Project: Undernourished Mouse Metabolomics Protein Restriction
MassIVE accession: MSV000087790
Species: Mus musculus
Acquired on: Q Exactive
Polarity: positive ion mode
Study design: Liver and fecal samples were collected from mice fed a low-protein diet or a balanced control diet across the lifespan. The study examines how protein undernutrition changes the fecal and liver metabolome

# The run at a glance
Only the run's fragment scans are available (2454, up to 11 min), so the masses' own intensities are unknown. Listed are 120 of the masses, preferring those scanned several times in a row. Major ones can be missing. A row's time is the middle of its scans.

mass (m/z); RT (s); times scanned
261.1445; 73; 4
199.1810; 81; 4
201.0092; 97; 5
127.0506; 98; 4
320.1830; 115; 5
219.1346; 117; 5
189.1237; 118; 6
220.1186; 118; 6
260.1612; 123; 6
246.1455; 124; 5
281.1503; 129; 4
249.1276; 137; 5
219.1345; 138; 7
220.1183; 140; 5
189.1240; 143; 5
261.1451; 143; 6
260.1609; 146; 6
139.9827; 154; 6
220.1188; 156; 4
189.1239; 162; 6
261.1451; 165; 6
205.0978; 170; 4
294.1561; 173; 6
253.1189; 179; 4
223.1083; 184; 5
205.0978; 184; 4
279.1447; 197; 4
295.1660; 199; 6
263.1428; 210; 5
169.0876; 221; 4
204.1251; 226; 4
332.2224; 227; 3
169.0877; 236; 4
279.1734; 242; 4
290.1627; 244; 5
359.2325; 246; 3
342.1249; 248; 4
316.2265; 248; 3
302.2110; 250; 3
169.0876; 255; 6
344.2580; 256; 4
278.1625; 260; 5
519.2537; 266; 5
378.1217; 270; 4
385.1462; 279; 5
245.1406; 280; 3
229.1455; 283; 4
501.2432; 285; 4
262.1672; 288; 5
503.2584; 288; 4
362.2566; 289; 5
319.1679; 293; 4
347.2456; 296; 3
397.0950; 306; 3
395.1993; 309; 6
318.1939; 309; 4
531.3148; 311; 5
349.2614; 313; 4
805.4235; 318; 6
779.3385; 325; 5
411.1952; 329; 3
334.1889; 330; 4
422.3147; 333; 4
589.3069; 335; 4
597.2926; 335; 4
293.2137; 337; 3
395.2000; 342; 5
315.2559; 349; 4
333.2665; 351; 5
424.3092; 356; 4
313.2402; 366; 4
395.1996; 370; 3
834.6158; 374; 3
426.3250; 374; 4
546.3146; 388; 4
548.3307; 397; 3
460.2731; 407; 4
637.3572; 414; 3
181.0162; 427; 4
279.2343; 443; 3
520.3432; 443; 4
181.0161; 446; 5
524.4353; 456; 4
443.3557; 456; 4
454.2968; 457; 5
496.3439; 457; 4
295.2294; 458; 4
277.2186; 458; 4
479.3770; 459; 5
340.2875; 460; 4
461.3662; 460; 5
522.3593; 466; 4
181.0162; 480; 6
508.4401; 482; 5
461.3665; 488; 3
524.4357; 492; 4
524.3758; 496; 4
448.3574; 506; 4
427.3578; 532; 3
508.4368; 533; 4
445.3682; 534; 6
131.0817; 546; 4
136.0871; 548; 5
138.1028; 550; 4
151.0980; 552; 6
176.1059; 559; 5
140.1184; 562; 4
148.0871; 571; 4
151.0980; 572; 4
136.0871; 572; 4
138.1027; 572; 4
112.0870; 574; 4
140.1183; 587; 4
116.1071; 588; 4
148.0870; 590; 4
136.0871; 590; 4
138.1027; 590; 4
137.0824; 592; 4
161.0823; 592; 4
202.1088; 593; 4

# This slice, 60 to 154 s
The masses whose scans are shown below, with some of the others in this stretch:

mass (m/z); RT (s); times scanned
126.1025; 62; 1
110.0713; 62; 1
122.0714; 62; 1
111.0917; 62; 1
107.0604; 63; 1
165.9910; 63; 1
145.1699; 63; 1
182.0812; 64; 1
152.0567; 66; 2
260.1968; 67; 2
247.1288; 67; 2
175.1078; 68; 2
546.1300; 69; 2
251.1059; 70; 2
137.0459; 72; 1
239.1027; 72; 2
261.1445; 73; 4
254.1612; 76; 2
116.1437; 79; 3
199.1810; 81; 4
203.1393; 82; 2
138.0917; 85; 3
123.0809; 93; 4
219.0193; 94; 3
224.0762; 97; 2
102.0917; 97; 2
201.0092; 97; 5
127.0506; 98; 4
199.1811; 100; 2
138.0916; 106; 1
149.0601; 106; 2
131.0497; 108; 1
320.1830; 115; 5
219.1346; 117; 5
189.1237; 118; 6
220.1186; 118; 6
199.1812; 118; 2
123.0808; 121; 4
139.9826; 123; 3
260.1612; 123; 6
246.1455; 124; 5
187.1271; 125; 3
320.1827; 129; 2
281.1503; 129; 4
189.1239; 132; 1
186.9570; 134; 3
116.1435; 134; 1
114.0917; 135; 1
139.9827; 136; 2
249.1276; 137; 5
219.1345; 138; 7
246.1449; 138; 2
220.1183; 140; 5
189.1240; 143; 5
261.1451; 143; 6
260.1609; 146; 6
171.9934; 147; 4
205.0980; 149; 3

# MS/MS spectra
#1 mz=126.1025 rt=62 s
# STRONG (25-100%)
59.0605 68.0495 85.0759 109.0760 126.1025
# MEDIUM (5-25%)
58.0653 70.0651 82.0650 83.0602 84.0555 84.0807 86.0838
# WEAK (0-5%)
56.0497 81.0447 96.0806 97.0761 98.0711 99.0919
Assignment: The ion is C6H12N3+.
Peak formulas, by exact mass: 126.1025 C6H12N3+ precursor; 109.0760 C6H9N2+ (loss of NH3); 99.0919 C5H11N2+ (loss of HCN); 98.0711 C4H8N3+ (loss of C2H4); 97.0761 C5H9N2+ (loss of CH3N); 85.0759 C4H9N2+ (loss of C2H3N); 84.0807 C5H10N+ (loss of CH2N2); 84.0555 C3H6N3+ (loss of C3H6); 83.0602 C4H7N2+ (loss of C2H5N); 82.0650 C5H8N+ (loss of CH4N2); 81.0447 C4H5N2+ (loss of C2H7N); 70.0651 C4H8N+ (loss of C2H4N2); 68.0495 C4H6N+ (loss of C2H6N2); 59.0605 C2H7N2+ (loss of C4H5N); 58.0653 C3H8N+ (loss of C3H4N2); 56.0497 C3H6N+ (loss of C3H6N2)

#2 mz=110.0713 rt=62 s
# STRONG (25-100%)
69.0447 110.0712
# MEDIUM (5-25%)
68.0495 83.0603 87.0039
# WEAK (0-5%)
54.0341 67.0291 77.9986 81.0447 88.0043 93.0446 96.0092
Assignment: The ion is C5H8N3+.
Peak formulas, by exact mass: 110.0712 C5H8N3+ precursor; 93.0446 C5H5N2+ (loss of NH3); 83.0603 C4H7N2+ (loss of HCN); 81.0447 C4H5N2+ (loss of CH3N); 69.0447 C3H5N2+ (loss of C2H3N); 68.0495 C4H6N+ (loss of CH2N2); 67.0291 C3H3N2+ (loss of C2H5N)

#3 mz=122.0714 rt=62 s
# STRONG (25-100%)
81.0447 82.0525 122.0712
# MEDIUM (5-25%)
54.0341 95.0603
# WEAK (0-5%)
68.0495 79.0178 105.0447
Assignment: The ion is C6H8N3+.
Peak formulas, by exact mass: 122.0712 C6H8N3+ precursor; 105.0447 C6H5N2+ (loss of NH3); 95.0603 C5H7N2+ (loss of HCN); 81.0447 C4H5N2+ (loss of C2H3N); 68.0495 C4H6N+ (loss of C2H2N2); 54.0341 C3H4N+ (loss of C3H4N2)

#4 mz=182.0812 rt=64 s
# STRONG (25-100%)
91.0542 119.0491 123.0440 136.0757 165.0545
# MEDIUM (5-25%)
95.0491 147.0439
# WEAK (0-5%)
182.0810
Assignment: Neutral formula C9H11NO3 ([M+H]+); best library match Tyrosine, SMILES NC(Cc1ccc(O)cc1)C(=O)O. Belongs to Carboxylic acids and derivatives.
Peak formulas, by exact mass: 182.0810 C9H12NO3+ precursor; 136.0757 C8H10NO+ (loss of CH2O2); 123.0440 C7H7O2+ (loss of C2H5NO); 119.0491 C8H7O+ (loss of CH5NO2); 95.0491 C6H7O+ (loss of C3H5NO2); 91.0542 C7H7+ (loss of C2H5NO3)

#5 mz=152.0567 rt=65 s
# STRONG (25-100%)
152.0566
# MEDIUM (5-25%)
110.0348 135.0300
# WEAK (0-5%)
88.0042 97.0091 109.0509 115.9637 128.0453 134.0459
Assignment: Neutral formula C5H5N5O ([M+H]+); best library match guanine, SMILES c1nc2[nH]c(N)nc(=O)c2[nH]1. Compound class: Organoheterocyclic compounds > Imidazopyrimidines.
Peak formulas, by exact mass: 152.0566 C5H6N5O+ precursor; 110.0348 C4H4N3O+ (loss of CH2N2); 109.0509 C4H5N4+ (loss of HNCO)

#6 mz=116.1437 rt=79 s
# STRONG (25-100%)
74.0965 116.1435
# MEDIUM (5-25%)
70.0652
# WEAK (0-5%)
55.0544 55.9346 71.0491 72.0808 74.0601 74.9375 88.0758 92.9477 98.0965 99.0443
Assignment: C7H18N+; most likely C7H17N as [M+H]+. No structure assigned. Class: Organonitrogen compounds.
Ranked candidates for C7H17N [M+H]+: N,N-diethylpropan-2-amine, CCN(CC)C(C)C, p=0.09; N-methyl-N-propan-2-ylpropan-2-amine, CC(C)N(C)C(C)C, p=0.08; CCCN(CC)CC, p=0.06; methanidyl(dipropyl)azanium, [CH2-][NH+](CCC)CCC, p=0.04; something else, p=0.73
Peak formulas, by exact mass: 116.1435 C7H18N+ precursor; 74.0965 C4H12N+ (loss of C3H6); 72.0808 C4H10N+ (loss of C3H8)

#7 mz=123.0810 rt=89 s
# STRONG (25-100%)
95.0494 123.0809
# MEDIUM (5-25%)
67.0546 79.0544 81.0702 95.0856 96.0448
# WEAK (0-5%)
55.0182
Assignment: C8H11O+; most likely C8H10O as [M+H]+. No structure assigned.
Ranked candidates for C8H10O [M+H]+: 4-Ethylphenol, CCc1ccc(O)cc1, p=0.33; 2-Ethylphenol, CCc1ccccc1O, p=0.05; 3-Ethylphenol, CCc1cccc(O)c1, p=0.05; something else, p=0.57
Peak formulas, by exact mass: 123.0809 C8H11O+ precursor; 95.0856 C7H11+ (loss of CO); 95.0494 C6H7O+ (loss of C2H4); 81.0702 C6H9+ (loss of C2H2O); 79.0544 C6H7+ (loss of C2H4O); 67.0546 C5H7+ (loss of C3H4O); 55.0182 C3H3O+ (loss of C5H8)

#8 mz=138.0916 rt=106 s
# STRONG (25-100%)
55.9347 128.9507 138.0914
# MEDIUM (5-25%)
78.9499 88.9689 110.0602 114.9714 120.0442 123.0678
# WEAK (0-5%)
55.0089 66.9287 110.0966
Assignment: C8H12NO+; most likely C8H11NO as [M+H]+. No structure assigned.

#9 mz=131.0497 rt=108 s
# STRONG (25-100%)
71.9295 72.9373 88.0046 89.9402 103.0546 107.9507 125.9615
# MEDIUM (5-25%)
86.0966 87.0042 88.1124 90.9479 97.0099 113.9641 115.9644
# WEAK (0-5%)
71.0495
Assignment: [M+H-H2O]+ of C9H8O2; best candidate, uncertain: Cinnamic acid, O=C(O)C=Cc1ccccc1. Some main peaks are unassigned, so the spectrum may be mixed.

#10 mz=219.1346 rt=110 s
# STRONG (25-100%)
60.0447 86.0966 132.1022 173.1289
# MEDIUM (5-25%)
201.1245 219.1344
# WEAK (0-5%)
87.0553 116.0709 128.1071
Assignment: [M+H]+, C9H18N2O4, NC(CO)C(=O)NC(CC(C)C)C(=O)O, Serylleucine [level 2] Isomers are not excluded. (Organic acids and derivatives > Carboxylic acids and derivatives).
Peak formulas, by exact mass: 219.1344 C9H19N2O4+ precursor; 201.1245 C9H17N2O3+ (loss of H2O); 173.1289 C8H17N2O2+ (loss of CH2O2); 132.1022 C6H14NO2+ (loss of C3H5NO2); 128.1071 C7H14NO+ (loss of C2H5NO3); 87.0553 C3H7N2O+ (loss of C6H12O3); 86.0966 C5H12N+ (loss of C4H7NO4); 60.0447 C2H6NO+ (loss of C7H13NO3)

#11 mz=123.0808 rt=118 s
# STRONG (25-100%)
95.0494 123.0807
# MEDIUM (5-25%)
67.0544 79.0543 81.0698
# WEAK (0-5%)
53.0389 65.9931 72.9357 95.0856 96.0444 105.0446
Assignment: The ion is C8H11O+.
Peak formulas, by exact mass: 123.0807 C8H11O+ precursor; 95.0856 C7H11+ (loss of CO); 95.0494 C6H7O+ (loss of C2H4); 81.0698 C6H9+ (loss of C2H2O); 79.0543 C6H7+ (loss of C2H4O); 67.0544 C5H7+ (loss of C3H4O); 53.0389 C4H5+ (loss of C4H6O)

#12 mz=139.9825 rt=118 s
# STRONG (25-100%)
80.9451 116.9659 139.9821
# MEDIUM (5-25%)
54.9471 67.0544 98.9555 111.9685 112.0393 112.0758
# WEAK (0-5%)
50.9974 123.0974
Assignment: Likely inorganic or metal-containing ion.

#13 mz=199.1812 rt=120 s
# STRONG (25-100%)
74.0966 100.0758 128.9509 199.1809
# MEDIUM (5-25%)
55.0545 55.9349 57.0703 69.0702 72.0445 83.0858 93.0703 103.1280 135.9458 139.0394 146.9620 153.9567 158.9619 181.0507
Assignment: C11H23N2O+; most likely C11H22N2O as [M+H]+. No structure assigned. Class: Organic carbonic acids and derivatives.
Ranked candidates for C11H22N2O [M+H]+: 3-cyclohexyl-1,1-diethylurea, CCN(CC)C(=O)NC1CCCCC1, p=0.31; something else, p=0.69
Peak formulas, by exact mass: 199.1809 C11H23N2O+ precursor; 100.0758 C5H10NO+ (loss of C6H13N); 93.0703 C7H9+; 83.0858 C6H11+ (loss of C5H12N2O); 74.0966 C4H12N+ (loss of C7H11NO); 72.0445 C3H6NO+ (loss of C8H17N); 69.0702 C5H9+ (loss of C6H14N2O); 57.0703 C4H9+ (loss of C7H14N2O); 55.0545 C4H7+ (loss of C7H16N2O)

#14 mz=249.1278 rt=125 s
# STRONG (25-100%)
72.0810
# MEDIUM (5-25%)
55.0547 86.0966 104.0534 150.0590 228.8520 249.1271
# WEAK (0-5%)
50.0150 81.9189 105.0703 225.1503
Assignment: Level 2: C10H20N2O3S | [M+H]+ | CSCCC(NC(=O)C(N)C(C)C)C(=O)O. Compound class: Organic acids and derivatives / Carboxylic acids and derivatives.
Peak formulas, by exact mass: 249.1271 C10H21N2O3S+ precursor; 150.0590 C5H12NO2S+ (piece *NC(CCSC)C(=O)O); 104.0534 C4H10NS+ (loss of C6H11NO3); 86.0966 C5H12N+ (loss of C5H9NO3S); 72.0810 C4H10N+ valine immonium; 55.0547 C4H7+ (loss of C6H14N2O3S)

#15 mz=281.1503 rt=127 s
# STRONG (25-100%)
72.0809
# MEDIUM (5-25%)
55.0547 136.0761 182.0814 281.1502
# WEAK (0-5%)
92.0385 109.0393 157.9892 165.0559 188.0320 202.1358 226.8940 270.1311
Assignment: Neutral formula C14H20N2O4 ([M+H]+); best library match Val-Tyr, SMILES CC(C)C(N)C(=O)NC(Cc1ccc(O)cc1)C(=O)O. Class: Organic acids and derivatives / Carboxylic acids and derivatives.
Peak formulas, by exact mass: 281.1502 C14H21N2O4+ precursor; 182.0814 C9H12NO3+ (piece *NC(Cc1ccc(O)cc1)C(=O)O); 165.0559 C9H9O3+ (piece *C(Cc1ccc(O)cc1)C(=O)O); 136.0761 C8H10NO+ tyrosine immonium; 72.0809 C4H10N+ valine immonium; 55.0547 C4H7+

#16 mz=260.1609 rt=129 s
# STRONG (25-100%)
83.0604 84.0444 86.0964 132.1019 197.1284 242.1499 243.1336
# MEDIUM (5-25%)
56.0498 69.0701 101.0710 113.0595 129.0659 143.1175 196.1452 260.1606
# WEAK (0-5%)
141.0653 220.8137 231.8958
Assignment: C11H22N3O4+; most likely C11H21N3O4 as [M+H]+. No structure assigned. Class: Carboxylic acids and derivatives.
Ranked candidates for C11H21N3O4 [M+H]+: Gln-Ile, CCC(C)C(NC(=O)C(N)CCC(N)=O)C(=O)O, p=0.10; Gln-Leu, CC(C)CC(NC(=O)C(N)CCC(N)=O)C(=O)O, p=0.06; something else, p=0.84
Peak formulas, by exact mass: 260.1606 C11H22N3O4+ precursor; 196.1452 C10H18N3O+ (loss of CH2O2 + H2O); 132.1019 C6H14NO2+ (loss of C5H8N2O2); 129.0659 C5H9N2O2+ (loss of C6H13NO2); 101.0710 C4H9N2O+ (loss of C7H13NO3); 86.0964 C5H12N+ (loss of C6H10N2O4); 84.0444 C4H6NO+ (loss of C7H16N2O3); 83.0604 C4H7N2+ (loss of C7H15NO4); 69.0701 C5H9+ (loss of C6H13N3O4); 56.0498 C3H6N+

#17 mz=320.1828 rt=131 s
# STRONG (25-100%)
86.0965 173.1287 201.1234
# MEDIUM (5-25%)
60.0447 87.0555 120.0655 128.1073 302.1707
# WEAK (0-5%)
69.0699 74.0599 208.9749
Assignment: C13H26N3O6+; most likely C13H25N3O6 as [M+H]+. No structure assigned. Class: Polypeptides.
Ranked candidates for C13H25N3O6 [M+H]+: Ser-Ile-Thr, CCC(C)C(NC(=O)C(N)CO)C(=O)NC(C(=O)O)C(C)O, p=0.43; Ser-Leu-Thr, CC(C)CC(NC(=O)C(N)CO)C(=O)NC(C(=O)O)C(C)O, p=0.07; something else, p=0.50
Peak formulas, by exact mass: 173.1287 C8H17N2O2+ (loss of C5H9NO4); 128.1073 C7H14NO+ (loss of C6H12N2O5); 120.0655 C4H10NO3+; 87.0555 C3H7N2O+; 86.0965 C5H12N+; 60.0447 C2H6NO+

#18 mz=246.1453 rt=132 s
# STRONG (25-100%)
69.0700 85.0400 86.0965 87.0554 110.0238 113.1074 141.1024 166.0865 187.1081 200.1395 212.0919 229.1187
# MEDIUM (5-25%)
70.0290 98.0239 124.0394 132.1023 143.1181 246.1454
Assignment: C10H20N3O4+; most likely C10H19N3O4 as [M+H]+. No structure assigned. Class: Carboxylic acids and derivatives.
Ranked candidates for C10H19N3O4 [M+H]+: Asparaginyl-Isoleucine, CCC(C)C(NC(=O)C(N)CC(N)=O)C(=O)O, p=0.18; Asn-Leu, CC(C)CC(NC(=O)C(N)CC(N)=O)C(=O)O, p=0.04; something else, p=0.78
Peak formulas, by exact mass: 246.1454 C10H20N3O4+ precursor; 229.1187 C10H17N2O4+ (loss of NH3); 187.1081 C8H15N2O3+ (loss of C2H5NO); 166.0865 C9H12NO2+; 143.1181 C7H15N2O+ (loss of C3H5NO3); 141.1024 C7H13N2O+ (loss of C3H7NO3); 132.1023 C6H14NO2+ (loss of C4H6N2O2); 124.0394 C6H6NO2+; 113.1074 C6H13N2+ (loss of C4H7NO4); 110.0238 C5H4NO2+; 98.0239 C4H4NO2+ (loss of C6H16N2O2); 87.0554 C3H7N2O+ (loss of C7H13NO3); 86.0965 C5H12N+ (loss of C5H8N2O4); 85.0400 C3H5N2O+ (loss of C7H15NO3); 70.0290 C3H4NO+ (loss of C7H16N2O3); 69.0700 C5H9+ (loss of C5H11N3O4)

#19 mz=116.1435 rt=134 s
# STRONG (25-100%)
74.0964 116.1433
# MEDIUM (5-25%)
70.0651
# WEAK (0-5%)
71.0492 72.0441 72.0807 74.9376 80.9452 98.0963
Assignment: C7H18N+; most likely C7H17N as [M+H]+. No structure assigned. Class: Organonitrogen compounds.
Ranked candidates for C7H17N [M+H]+: N,N-diethylpropan-2-amine, CCN(CC)C(C)C, p=0.09; N-methyl-N-propan-2-ylpropan-2-amine, CC(C)N(C)C(C)C, p=0.08; CCCN(CC)CC, p=0.06; methanidyl(dipropyl)azanium, [CH2-][NH+](CCC)CCC, p=0.04; something else, p=0.73
Peak formulas, by exact mass: 116.1433 C7H18N+ precursor; 74.0964 C4H12N+ (loss of C3H6); 72.0807 C4H10N+ (loss of C3H8)

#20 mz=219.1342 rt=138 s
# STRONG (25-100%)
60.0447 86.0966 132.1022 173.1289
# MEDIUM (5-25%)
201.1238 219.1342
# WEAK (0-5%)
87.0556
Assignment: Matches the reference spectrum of Serylleucine. Formula C9H18N2O4, ion [M+H]+, structure CC(C)CC(NC(=O)C(N)CO)C(=O)O. Regioisomers cannot be ruled out by MS2. (Organic acids and derivatives / Carboxylic acids and derivatives).
Peak formulas, by exact mass: 219.1342 C9H19N2O4+ precursor; 201.1238 C9H17N2O3+ (loss of H2O); 173.1289 C8H17N2O2+ (loss of CH2O2); 132.1022 C6H14NO2+ (loss of C3H5NO2); 87.0556 C3H7N2O+ (loss of C6H12O3); 86.0966 C5H12N+ (loss of C4H7NO4); 60.0447 C2H6NO+ (loss of C7H13NO3)

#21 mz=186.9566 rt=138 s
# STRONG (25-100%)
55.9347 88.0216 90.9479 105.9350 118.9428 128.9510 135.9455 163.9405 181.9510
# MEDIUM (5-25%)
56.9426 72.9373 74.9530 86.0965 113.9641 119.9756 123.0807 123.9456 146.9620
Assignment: Likely inorganic or metal-containing ion.

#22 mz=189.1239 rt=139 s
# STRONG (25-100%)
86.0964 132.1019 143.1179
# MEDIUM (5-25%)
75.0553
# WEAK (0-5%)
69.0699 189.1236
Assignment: C8H17N2O3+; most likely C8H16N2O3 as [M+H]+. No structure assigned. Class: Carboxylic acids and derivatives.
Ranked candidates for C8H16N2O3 [M+H]+: Gly-Ile, CCC(C)C(NC(=O)CN)C(=O)O, p=0.16; Gly-Leu, CC(C)CC(NC(=O)CN)C(=O)O, p=0.12; something else, p=0.72
Peak formulas, by exact mass: 189.1236 C8H17N2O3+ precursor; 132.1019 C6H14NO2+ (loss of C2H3NO); 86.0964 C5H12N+ (loss of C3H5NO3); 75.0553 C2H7N2O+ (loss of C6H10O2)

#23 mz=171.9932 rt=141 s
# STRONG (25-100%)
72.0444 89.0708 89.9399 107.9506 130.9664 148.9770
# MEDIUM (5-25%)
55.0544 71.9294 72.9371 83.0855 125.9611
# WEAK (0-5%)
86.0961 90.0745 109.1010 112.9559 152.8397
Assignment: Likely inorganic or metal-containing ion.

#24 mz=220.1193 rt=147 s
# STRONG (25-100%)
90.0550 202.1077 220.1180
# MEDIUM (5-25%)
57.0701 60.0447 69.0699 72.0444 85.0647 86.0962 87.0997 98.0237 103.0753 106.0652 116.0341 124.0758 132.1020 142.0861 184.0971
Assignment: C9H17NO5, seen as [M+H]+. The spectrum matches pantothenic acid, CC(C)(CO)C(O)C(=O)NCCC(=O)O (MSI level 2). Belongs to Organic oxygen compounds / Organooxygen compounds.
Peak formulas, by exact mass: 220.1180 C9H18NO5+ precursor; 202.1077 C9H16NO4+ (loss of H2O); 184.0971 C9H14NO3+ (loss of 2 H2O); 124.0758 C7H10NO+; 116.0341 C4H6NO3+ (piece *C(=O)NCCC(=O)O); 103.0753 C5H11O2+ (piece *C(O)C(C)(C)CO); 98.0237 C4H4NO2+; 90.0550 C3H8NO2+ (loss of C6H10O3); 86.0962 C5H12N+ (loss of C4H6O5); 85.0647 C5H9O+ (loss of C4H9NO4); 72.0444 C3H6NO+ (loss of C6H12O4); 69.0699 C5H9+ (loss of C4H9NO5); 57.0701 C4H9+ (loss of C5H9NO5)

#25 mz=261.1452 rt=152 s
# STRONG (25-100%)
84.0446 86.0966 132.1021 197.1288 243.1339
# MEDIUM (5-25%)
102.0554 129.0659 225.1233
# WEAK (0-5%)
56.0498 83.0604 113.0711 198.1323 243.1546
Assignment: C11H21N2O5+; most likely C11H20N2O5 as [M+H]+. No structure assigned. Class: Carboxylic acids and derivatives.
Ranked candidates for C11H20N2O5 [M+H]+: glutamylisoleucine, CCC(C)C(NC(=O)C(N)CCC(=O)O)C(=O)O, p=0.43; Glu-Leu, CC(C)CC(NC(=O)C(N)CCC(=O)O)C(=O)O, p=0.03; gamma-Glu-Ile, CCC(C)C(NC(=O)CCC(N)C(=O)O)C(=O)O, p=0.03; something else, p=0.51
Peak formulas, by exact mass: 197.1288 C10H17N2O2+ (loss of CH2O2 + H2O); 132.1021 C6H14NO2+ (loss of C5H7NO3); 129.0659 C5H9N2O2+ (loss of C6H12O3); 102.0554 C4H8NO2+ (loss of C7H13NO3); 86.0966 C5H12N+ (loss of C6H9NO5); 84.0446 C4H6NO+ (loss of C7H15NO4); 83.0604 C4H7N2+ (loss of C7H14O5); 56.0498 C3H6N+

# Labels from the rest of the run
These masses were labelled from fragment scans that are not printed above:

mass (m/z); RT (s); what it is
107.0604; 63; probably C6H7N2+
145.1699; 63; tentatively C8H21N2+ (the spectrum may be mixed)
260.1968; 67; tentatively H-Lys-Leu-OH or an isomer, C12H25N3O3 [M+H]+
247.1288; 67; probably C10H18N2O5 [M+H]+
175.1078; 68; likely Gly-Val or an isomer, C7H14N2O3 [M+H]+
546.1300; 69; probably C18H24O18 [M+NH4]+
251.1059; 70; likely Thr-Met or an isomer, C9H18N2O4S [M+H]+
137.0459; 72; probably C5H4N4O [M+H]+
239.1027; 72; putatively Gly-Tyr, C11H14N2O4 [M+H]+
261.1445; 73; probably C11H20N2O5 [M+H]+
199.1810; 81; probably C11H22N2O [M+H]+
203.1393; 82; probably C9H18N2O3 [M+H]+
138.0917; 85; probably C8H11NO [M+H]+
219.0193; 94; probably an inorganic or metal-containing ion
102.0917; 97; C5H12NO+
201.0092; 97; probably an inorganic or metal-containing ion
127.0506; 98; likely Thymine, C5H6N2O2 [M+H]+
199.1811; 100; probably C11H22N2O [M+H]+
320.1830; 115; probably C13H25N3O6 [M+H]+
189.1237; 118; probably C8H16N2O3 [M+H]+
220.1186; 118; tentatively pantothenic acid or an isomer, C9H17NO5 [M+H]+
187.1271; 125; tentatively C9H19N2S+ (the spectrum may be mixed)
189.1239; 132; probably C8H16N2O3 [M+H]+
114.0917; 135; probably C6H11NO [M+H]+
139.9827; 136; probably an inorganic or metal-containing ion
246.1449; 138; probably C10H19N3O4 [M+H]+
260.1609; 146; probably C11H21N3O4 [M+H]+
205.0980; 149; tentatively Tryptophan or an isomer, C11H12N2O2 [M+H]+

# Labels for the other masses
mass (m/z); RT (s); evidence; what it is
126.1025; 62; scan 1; C6H12N3+
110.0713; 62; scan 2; C5H8N3+
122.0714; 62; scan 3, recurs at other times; C6H8N3+ (perhaps background, or a peak's tail)
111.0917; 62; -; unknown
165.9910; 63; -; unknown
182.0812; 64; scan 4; putatively Tyrosine, C9H11NO3 [M+H]+
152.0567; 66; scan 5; putatively guanine, C5H5N5O [M+H]+
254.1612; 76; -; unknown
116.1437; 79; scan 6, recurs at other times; probably C7H17N [M+H]+ (perhaps background, or a peak's tail)
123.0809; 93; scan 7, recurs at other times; probably C8H10O [M+H]+ (perhaps background, or a peak's tail)
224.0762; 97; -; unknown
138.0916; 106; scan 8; probably C8H11NO [M+H]+
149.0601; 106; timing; probably [M+H]+ of the molecule that gives 131.0497 (tentatively Cinnamic acid)
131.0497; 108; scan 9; tentatively Cinnamic acid, C9H8O2 [M+H-H2O]+ (the spectrum may be mixed)
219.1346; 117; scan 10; putatively Serylleucine or an isomer, C9H18N2O4 [M+H]+
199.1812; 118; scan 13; probably C11H22N2O [M+H]+
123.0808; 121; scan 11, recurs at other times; C8H11O+ (perhaps background, or a peak's tail)
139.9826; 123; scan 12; probably an inorganic or metal-containing ion
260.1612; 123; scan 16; probably C11H21N3O4 [M+H]+
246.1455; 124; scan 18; probably C10H19N3O4 [M+H]+
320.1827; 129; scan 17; probably C13H25N3O6 [M+H]+
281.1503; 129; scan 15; putatively Val-Tyr, C14H20N2O4 [M+H]+
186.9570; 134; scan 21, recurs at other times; probably an inorganic or metal-containing ion (perhaps background, or a peak's tail)
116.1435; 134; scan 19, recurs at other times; probably C7H17N [M+H]+ (perhaps background, or a peak's tail)
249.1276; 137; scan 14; putatively CSCCC(NC(=O)C(N)C(C)C)C(=O)O, C10H20N2O3S [M+H]+
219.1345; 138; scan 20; putatively Serylleucine or an isomer, C9H18N2O4 [M+H]+
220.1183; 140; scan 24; putatively pantothenic acid, C9H17NO5 [M+H]+
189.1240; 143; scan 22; probably C8H16N2O3 [M+H]+
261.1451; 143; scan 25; probably C11H20N2O5 [M+H]+
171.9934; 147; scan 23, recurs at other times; probably an inorganic or metal-containing ion (perhaps background, or a peak's tail)

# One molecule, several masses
- At 108 s, 2 masses probably come from one molecule, tentatively Cinnamic acid (C9H8O2): 131.0497 [M+H-H2O]+ and 149.0601 [M+H]+.